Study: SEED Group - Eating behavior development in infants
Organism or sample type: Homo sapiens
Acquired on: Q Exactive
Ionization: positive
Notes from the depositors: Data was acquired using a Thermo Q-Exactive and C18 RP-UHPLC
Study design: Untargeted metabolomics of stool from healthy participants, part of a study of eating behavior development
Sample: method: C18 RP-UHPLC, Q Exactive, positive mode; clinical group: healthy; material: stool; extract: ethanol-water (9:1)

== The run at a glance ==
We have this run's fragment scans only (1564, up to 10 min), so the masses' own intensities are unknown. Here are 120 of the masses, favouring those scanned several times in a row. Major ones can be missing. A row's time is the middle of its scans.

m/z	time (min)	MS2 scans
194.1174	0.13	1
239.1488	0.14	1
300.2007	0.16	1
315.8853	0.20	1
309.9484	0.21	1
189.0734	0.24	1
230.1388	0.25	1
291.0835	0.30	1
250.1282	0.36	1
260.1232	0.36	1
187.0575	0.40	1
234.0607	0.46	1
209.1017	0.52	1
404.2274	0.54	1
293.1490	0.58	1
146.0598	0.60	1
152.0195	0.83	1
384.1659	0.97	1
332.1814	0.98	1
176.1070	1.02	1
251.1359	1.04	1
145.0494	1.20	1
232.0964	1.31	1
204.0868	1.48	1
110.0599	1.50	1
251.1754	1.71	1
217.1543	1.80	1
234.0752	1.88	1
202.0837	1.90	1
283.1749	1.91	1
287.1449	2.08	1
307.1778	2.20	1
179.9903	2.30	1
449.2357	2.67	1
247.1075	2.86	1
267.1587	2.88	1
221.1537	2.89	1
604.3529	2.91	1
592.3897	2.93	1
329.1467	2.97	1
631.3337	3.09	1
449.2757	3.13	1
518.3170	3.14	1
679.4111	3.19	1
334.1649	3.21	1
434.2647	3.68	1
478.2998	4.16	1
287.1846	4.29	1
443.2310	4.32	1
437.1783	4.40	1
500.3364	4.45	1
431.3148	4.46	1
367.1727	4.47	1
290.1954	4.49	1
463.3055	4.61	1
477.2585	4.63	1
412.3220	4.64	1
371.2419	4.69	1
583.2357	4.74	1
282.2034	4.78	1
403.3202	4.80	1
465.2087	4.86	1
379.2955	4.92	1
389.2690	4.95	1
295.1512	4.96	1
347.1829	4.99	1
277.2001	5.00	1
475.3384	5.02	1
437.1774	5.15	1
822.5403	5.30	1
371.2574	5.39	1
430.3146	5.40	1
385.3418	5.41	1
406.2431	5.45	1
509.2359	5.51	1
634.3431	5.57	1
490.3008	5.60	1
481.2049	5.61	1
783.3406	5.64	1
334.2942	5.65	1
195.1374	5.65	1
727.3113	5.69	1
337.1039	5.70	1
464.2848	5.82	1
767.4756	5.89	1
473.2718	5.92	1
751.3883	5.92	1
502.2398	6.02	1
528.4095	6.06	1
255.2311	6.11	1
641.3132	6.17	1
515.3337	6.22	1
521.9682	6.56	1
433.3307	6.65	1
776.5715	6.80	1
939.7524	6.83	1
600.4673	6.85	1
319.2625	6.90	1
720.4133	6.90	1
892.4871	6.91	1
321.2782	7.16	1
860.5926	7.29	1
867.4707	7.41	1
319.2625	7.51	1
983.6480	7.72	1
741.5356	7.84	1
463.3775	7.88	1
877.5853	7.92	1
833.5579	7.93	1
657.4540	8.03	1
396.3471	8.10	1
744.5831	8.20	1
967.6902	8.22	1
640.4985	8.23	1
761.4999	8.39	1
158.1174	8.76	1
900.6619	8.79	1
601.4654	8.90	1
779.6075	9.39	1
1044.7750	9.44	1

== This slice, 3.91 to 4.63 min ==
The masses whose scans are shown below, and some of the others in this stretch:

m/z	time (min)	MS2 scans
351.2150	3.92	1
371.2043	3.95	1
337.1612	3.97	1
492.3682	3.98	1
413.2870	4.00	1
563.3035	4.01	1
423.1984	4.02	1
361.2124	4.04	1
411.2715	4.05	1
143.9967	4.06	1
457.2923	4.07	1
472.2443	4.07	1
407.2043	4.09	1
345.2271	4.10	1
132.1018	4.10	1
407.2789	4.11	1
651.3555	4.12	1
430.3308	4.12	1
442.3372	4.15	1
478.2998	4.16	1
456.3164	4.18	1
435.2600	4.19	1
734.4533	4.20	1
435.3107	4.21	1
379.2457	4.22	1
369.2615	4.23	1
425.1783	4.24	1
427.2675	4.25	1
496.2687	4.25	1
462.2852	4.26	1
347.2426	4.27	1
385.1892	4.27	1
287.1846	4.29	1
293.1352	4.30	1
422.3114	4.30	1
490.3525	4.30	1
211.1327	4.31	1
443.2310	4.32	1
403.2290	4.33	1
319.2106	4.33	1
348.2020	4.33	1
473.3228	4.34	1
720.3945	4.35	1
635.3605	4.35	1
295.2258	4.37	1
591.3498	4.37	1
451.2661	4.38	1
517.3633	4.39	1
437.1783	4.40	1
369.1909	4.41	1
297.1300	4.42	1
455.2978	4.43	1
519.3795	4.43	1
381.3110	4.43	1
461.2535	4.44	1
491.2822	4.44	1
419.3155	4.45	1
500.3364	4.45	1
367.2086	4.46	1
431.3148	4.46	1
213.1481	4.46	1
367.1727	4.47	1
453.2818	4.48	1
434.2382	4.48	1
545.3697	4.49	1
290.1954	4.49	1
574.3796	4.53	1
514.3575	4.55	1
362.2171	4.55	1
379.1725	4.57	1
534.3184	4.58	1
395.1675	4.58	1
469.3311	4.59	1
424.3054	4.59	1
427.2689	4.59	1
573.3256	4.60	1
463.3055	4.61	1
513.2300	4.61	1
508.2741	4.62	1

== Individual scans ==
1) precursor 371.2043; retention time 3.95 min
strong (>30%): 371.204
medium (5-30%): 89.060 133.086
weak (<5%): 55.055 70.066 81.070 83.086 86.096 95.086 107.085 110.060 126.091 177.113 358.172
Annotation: Low-mass fragments fit 126.091 C7H12NO+, 89.060 C4H9O2+, 86.096 C5H12N+, 83.086 C6H11+, 55.055 C4H7+.

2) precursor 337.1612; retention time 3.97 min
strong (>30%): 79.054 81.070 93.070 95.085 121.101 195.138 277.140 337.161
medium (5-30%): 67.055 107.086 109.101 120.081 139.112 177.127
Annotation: Precursor loses C2H4O2 to 277.140. Low-mass fragments fit 121.101 C9H13+, 95.085 C7H11+, 93.070 C7H9+, 81.070 C6H9+, 79.054 C6H7+.

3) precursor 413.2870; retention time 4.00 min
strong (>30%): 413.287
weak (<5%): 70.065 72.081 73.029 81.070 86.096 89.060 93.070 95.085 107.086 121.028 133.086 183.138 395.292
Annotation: Ion formula probably C26H38NO3+. The selected precursor is its M+1 isotope peak.

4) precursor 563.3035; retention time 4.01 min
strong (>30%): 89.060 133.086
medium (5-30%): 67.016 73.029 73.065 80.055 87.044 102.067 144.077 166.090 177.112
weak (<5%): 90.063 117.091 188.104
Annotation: Low-mass fragments fit 89.060 C4H9O2+, 87.044 C4H7O2+, 73.065 C4H9O+, 73.029 C3H5O2+.

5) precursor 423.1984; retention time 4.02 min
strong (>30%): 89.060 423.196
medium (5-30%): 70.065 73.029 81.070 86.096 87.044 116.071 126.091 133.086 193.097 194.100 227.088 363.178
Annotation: Precursor loses C2H4O2 to 363.178. Low-mass fragments fit 116.071 C5H10NO2+, 89.060 C4H9O2+, 86.096 C5H12N+, 73.029 C3H5O2+, 70.065 C4H8N+.

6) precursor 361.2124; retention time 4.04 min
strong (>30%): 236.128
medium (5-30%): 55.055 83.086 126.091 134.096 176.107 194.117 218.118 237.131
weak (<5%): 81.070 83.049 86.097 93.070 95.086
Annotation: Ion formula probably C20H29N2O4+. This ion alone may not settle the call.

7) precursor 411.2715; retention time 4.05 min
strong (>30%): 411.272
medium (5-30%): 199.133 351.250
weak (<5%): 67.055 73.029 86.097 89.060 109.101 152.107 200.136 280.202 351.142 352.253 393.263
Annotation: Precursor loses C2H4O2 to 351.250. Low-mass fragments fit 109.101 C8H13+, 89.060 C4H9O2+, 73.029 C3H5O2+.

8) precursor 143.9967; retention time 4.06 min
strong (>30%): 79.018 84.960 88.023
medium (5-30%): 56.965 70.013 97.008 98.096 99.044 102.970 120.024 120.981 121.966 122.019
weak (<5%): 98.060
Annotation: Reads as inorganic or metal-containing ion. This scan alone may not settle the call.

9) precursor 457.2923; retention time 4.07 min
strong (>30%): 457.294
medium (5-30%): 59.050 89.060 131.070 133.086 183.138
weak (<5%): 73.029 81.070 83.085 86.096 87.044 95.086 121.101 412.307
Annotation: Low-mass fragments fit 131.070 C6H11O3+, 95.086 C7H11+, 89.060 C4H9O2+, 87.044 C4H7O2+, 59.050 C3H7O+.

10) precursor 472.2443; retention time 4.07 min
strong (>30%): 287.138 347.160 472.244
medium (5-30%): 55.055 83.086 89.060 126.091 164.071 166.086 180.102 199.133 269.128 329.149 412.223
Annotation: Precursor loses C2H4O2 to 412.223. Assigned product ions: 347.160 C18H23N2O5+, 287.138 C16H19N2O3+. Ion formula probably C25H34N3O6+.

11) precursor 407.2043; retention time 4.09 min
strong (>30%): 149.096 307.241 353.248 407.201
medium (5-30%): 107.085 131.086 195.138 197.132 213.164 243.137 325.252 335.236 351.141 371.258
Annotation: Precursor loses C4H8 to 351.141. Assigned ions: 195.138 C12H19O2+, 149.096 C10H13O+. C20H32NaO7+; most likely C20H32O7 as [M+Na]+. No structure assigned.

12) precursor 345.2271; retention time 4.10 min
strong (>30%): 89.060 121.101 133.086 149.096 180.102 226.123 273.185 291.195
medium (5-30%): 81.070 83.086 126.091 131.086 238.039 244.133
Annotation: Precursor loses 3 H2O to 291.195. Low-mass fragments fit 131.086 C10H11+, 121.101 C9H13+, 89.060 C4H9O2+, 83.086 C6H11+, 81.070 C6H9+.

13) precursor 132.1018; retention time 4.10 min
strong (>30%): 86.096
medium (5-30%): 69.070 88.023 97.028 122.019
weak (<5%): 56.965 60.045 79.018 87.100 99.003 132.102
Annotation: Precursor loses CH2O2 to 86.096. Peaks explained: 86.096 C5H12N+, 69.070 C5H9+. Tentatively Leucine, CC(C)CC(N)C(=O)O or a related isomer (C6H13NO2, [M+H]+).

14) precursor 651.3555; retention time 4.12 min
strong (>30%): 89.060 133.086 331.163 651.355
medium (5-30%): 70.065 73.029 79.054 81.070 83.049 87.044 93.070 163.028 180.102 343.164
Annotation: Low-mass fragments fit 93.070 C7H9+, 89.060 C4H9O2+, 87.044 C4H7O2+, 81.070 C6H9+, 73.029 C3H5O2+.

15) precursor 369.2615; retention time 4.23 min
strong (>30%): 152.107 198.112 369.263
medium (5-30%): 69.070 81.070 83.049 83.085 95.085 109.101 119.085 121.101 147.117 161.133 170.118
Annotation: Low-mass fragments fit 152.107 C9H14NO+, 121.101 C9H13+, 95.085 C7H11+, 83.049 C5H7O+, 81.070 C6H9+.

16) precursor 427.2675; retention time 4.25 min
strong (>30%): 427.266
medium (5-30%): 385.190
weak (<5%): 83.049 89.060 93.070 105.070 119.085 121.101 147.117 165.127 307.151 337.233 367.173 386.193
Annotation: Low-mass fragments fit 165.127 C11H17O+, 147.117 C11H15+, 121.101 C9H13+, 119.085 C9H11+, 83.049 C5H7O+.

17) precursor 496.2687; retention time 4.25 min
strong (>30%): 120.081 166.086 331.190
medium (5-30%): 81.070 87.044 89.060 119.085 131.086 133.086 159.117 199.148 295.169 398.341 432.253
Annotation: Precursor loses CH2O2 + H2O to 432.253. Fragment formulas: 166.086 C9H12NO2+, 120.081 C8H10N+. Ion formula probably C29H38NO6+.

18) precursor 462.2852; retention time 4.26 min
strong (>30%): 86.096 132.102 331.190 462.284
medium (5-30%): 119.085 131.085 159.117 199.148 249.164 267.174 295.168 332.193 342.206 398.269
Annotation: Precursor loses CH2O2 + H2O to 398.269. Fragments: 331.190 C20H27O4+, 132.102 C6H14NO2+. C26H40NO6+; most likely C26H39NO6 as [M+H]+. No structure assigned.

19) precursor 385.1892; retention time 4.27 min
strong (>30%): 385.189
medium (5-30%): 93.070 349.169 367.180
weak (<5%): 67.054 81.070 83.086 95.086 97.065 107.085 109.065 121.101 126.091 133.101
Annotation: Precursor loses H2O to 367.180, 2 H2O to 349.169. Low-mass fragments fit 107.085 C8H11+, 95.086 C7H11+, 93.070 C7H9+, 83.086 C6H11+, 81.070 C6H9+. Candidate ion formulas, none certain: C25H25N2O2+ 0.32.

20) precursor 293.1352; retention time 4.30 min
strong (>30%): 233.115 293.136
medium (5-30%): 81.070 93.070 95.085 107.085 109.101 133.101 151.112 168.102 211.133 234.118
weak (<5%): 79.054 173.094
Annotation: Precursor loses C2H4O2 to 233.115. Assigned product ions: 233.115 C12H18NaO3+, 211.133 C12H19O3+, 151.112 C10H15O+, 107.085 C8H11+, 93.070 C7H9+, 81.070 C6H9+. Ion formula probably C14H22NaO5+.

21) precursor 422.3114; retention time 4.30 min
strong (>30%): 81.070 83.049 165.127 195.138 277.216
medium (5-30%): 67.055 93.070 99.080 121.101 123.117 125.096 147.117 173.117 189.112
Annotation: Likely the lipid MG 18:1;O3 (C21H40O7, [M+NH4]+). This scan alone may not settle the call.

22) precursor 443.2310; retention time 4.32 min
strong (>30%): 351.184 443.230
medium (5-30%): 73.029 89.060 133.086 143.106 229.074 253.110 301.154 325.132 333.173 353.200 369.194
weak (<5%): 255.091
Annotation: Low-mass fragments fit 89.060 C4H9O2+, 73.029 C3H5O2+.

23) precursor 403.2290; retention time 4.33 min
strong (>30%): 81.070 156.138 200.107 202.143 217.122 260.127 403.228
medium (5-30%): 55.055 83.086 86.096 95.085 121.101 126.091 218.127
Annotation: Low-mass fragments fit 156.138 C9H18NO+, 121.101 C9H13+, 95.085 C7H11+, 83.086 C6H11+, 81.070 C6H9+.

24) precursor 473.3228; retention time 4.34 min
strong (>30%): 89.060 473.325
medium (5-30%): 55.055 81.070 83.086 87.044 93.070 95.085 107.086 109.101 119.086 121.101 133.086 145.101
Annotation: Low-mass fragments fit 121.101 C9H13+, 95.085 C7H11+, 89.060 C4H9O2+, 87.044 C4H7O2+, 81.070 C6H9+.

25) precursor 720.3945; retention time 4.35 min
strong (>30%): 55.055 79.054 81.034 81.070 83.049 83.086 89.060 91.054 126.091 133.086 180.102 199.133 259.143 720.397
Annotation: Low-mass fragments fit 89.060 C4H9O2+, 83.049 C5H7O+, 81.070 C6H9+, 81.034 C5H5O+, 79.054 C6H7+.

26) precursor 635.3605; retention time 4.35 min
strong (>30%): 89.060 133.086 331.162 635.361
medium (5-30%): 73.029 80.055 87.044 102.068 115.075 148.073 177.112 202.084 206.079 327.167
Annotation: Low-mass fragments fit 89.060 C4H9O2+, 87.044 C4H7O2+, 73.029 C3H5O2+.

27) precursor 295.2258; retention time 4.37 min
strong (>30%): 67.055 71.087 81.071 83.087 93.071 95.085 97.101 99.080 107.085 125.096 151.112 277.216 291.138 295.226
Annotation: Precursor loses H2O to 277.216. Assigned product ions: 277.216 C18H29O2+, 151.112 C10H15O+. C18H31O3+; most likely C18H30O3 as [M+H]+. No structure assigned. Likely class: Fatty Acyls.

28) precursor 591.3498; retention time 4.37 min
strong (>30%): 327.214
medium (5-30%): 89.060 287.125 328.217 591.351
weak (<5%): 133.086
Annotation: Ion formula probably C31H52NaO9+. This ion alone may not settle the call.

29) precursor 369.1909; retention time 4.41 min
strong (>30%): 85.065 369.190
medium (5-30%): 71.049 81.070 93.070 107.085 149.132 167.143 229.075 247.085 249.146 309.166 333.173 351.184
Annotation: Low-mass fragments fit 149.132 C11H17+, 107.085 C8H11+, 85.065 C5H9O+, 81.070 C6H9+, 71.049 C4H7O+.

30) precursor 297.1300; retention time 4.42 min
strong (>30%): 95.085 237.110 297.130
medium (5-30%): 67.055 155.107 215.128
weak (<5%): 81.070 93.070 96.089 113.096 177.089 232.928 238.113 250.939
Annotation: Precursor loses C2H4O2 to 237.110. C13H22NaO6+; most likely C13H22O6 as [M+Na]+. No structure assigned.
Candidates for C13H22O6 [M+Na]+, with the chance of each:
  (3,5-diacetyloxy-2,4-dimethylpentyl) acetate, CC(=O)OCC(C)C(OC(C)=O)C(C)COC(C)=O 0.05
  2,2-bis(acetyloxymethyl)pentyl acetate, CCCC(COC(C)=O)(COC(C)=O)COC(C)=O 0.05
  4,7-diacetyloxyheptyl acetate, CC(=O)OCCCC(CCCOC(C)=O)OC(C)=O 0.04
  other 0.86

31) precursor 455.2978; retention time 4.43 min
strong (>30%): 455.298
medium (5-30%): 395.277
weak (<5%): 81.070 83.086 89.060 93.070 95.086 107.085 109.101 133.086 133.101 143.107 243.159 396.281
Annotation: Precursor loses C2H4O2 to 395.277. Low-mass fragments fit 143.107 C8H15O2+, 95.086 C7H11+, 89.060 C4H9O2+, 83.086 C6H11+, 81.070 C6H9+.

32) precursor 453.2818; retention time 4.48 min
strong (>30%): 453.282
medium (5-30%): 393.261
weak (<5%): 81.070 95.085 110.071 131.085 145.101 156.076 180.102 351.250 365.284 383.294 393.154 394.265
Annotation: Precursor loses C2H4O2 to 393.261. Fragments: 393.261 C21H38NaO5+, 131.085 C10H11+. Ion formula probably C23H42NaO7+.

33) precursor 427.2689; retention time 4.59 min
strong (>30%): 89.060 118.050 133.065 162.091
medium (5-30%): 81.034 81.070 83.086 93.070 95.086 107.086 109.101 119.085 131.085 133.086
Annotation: Low-mass fragments fit 118.050 C4H8NO3+, 109.101 C8H13+, 95.086 C7H11+, 89.060 C4H9O2+, 81.070 C6H9+.

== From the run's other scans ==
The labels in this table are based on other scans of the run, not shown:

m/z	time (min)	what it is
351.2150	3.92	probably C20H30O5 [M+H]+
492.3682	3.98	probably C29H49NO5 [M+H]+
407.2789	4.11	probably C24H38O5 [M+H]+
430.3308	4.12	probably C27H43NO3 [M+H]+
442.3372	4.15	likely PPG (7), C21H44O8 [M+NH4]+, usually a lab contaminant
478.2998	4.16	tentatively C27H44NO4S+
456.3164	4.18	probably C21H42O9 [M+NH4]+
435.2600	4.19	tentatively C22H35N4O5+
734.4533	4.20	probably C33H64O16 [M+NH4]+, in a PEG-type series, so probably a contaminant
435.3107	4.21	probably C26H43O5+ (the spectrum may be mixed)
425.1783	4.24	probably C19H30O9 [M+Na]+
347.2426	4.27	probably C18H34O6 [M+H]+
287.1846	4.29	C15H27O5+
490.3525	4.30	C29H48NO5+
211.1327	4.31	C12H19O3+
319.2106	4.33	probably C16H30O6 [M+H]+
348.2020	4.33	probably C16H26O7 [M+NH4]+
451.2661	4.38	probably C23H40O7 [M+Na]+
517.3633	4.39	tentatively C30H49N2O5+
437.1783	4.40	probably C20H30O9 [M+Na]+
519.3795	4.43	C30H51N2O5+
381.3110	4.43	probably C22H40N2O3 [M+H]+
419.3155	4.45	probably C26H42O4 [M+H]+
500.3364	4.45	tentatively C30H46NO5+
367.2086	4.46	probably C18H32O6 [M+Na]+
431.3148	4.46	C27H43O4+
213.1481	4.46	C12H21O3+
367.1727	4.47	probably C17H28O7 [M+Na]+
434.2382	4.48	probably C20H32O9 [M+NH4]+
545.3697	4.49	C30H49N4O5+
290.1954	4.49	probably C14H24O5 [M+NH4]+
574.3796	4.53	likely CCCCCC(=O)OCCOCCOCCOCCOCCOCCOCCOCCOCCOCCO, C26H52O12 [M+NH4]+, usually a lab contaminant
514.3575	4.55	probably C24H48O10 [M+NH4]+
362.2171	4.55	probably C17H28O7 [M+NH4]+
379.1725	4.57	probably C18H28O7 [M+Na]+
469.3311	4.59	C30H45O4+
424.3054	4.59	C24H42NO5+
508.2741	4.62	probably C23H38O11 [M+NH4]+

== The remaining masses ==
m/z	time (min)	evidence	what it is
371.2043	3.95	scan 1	unknown
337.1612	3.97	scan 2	unknown
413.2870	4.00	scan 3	perhaps an isotope peak of C26H38NO3+
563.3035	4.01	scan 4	unknown
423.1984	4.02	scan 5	unknown
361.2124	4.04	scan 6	tentatively C20H29N2O4+
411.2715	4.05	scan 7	unknown
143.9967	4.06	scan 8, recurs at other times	probably an inorganic or metal-containing ion (perhaps background, or a peak's tail)
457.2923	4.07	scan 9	unknown
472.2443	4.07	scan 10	tentatively C25H34N3O6+
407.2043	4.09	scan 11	probably C20H32O7 [M+Na]+
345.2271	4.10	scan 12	unknown
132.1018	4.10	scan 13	tentatively Leucine or an isomer, C6H13NO2 [M+H]+
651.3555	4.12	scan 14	unknown
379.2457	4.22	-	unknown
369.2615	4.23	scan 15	unknown
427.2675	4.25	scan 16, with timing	probably [M+Na]+ of the molecule that gives 422.3114 (likely MG 18:1;O3)
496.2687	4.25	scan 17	tentatively C29H38NO6+
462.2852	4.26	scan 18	probably C26H39NO6 [M+H]+
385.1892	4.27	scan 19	unknown
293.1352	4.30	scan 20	tentatively C14H22NaO5+
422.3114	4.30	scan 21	likely MG 18:1;O3, C21H40O7 [M+NH4]+
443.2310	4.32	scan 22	unknown
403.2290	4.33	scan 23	unknown
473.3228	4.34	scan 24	unknown
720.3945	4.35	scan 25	unknown
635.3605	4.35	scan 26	unknown
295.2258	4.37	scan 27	probably C18H30O3 [M+H]+
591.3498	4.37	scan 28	tentatively C31H52NaO9+
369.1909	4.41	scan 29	unknown
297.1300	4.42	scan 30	probably C13H22O6 [M+Na]+
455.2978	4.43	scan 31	unknown
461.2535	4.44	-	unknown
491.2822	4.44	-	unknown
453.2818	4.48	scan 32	tentatively C23H42NaO7+
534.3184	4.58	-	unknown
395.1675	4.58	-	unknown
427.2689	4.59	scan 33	unknown
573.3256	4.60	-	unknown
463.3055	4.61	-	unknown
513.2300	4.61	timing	probably [M+Na]+ of the molecule that gives 508.2741 (C23H38O11)

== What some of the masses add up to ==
- At 4.30 min, 2 masses probably come from one molecule, likely MG 18:1;O3 (C21H40O7): 422.3114 [M+NH4]+ and 427.2675 [M+Na]+.
- At 4.62 min, 2 masses probably come from one molecule, C23H38O11: 508.2741 [M+NH4]+ and 513.2300 [M+Na]+.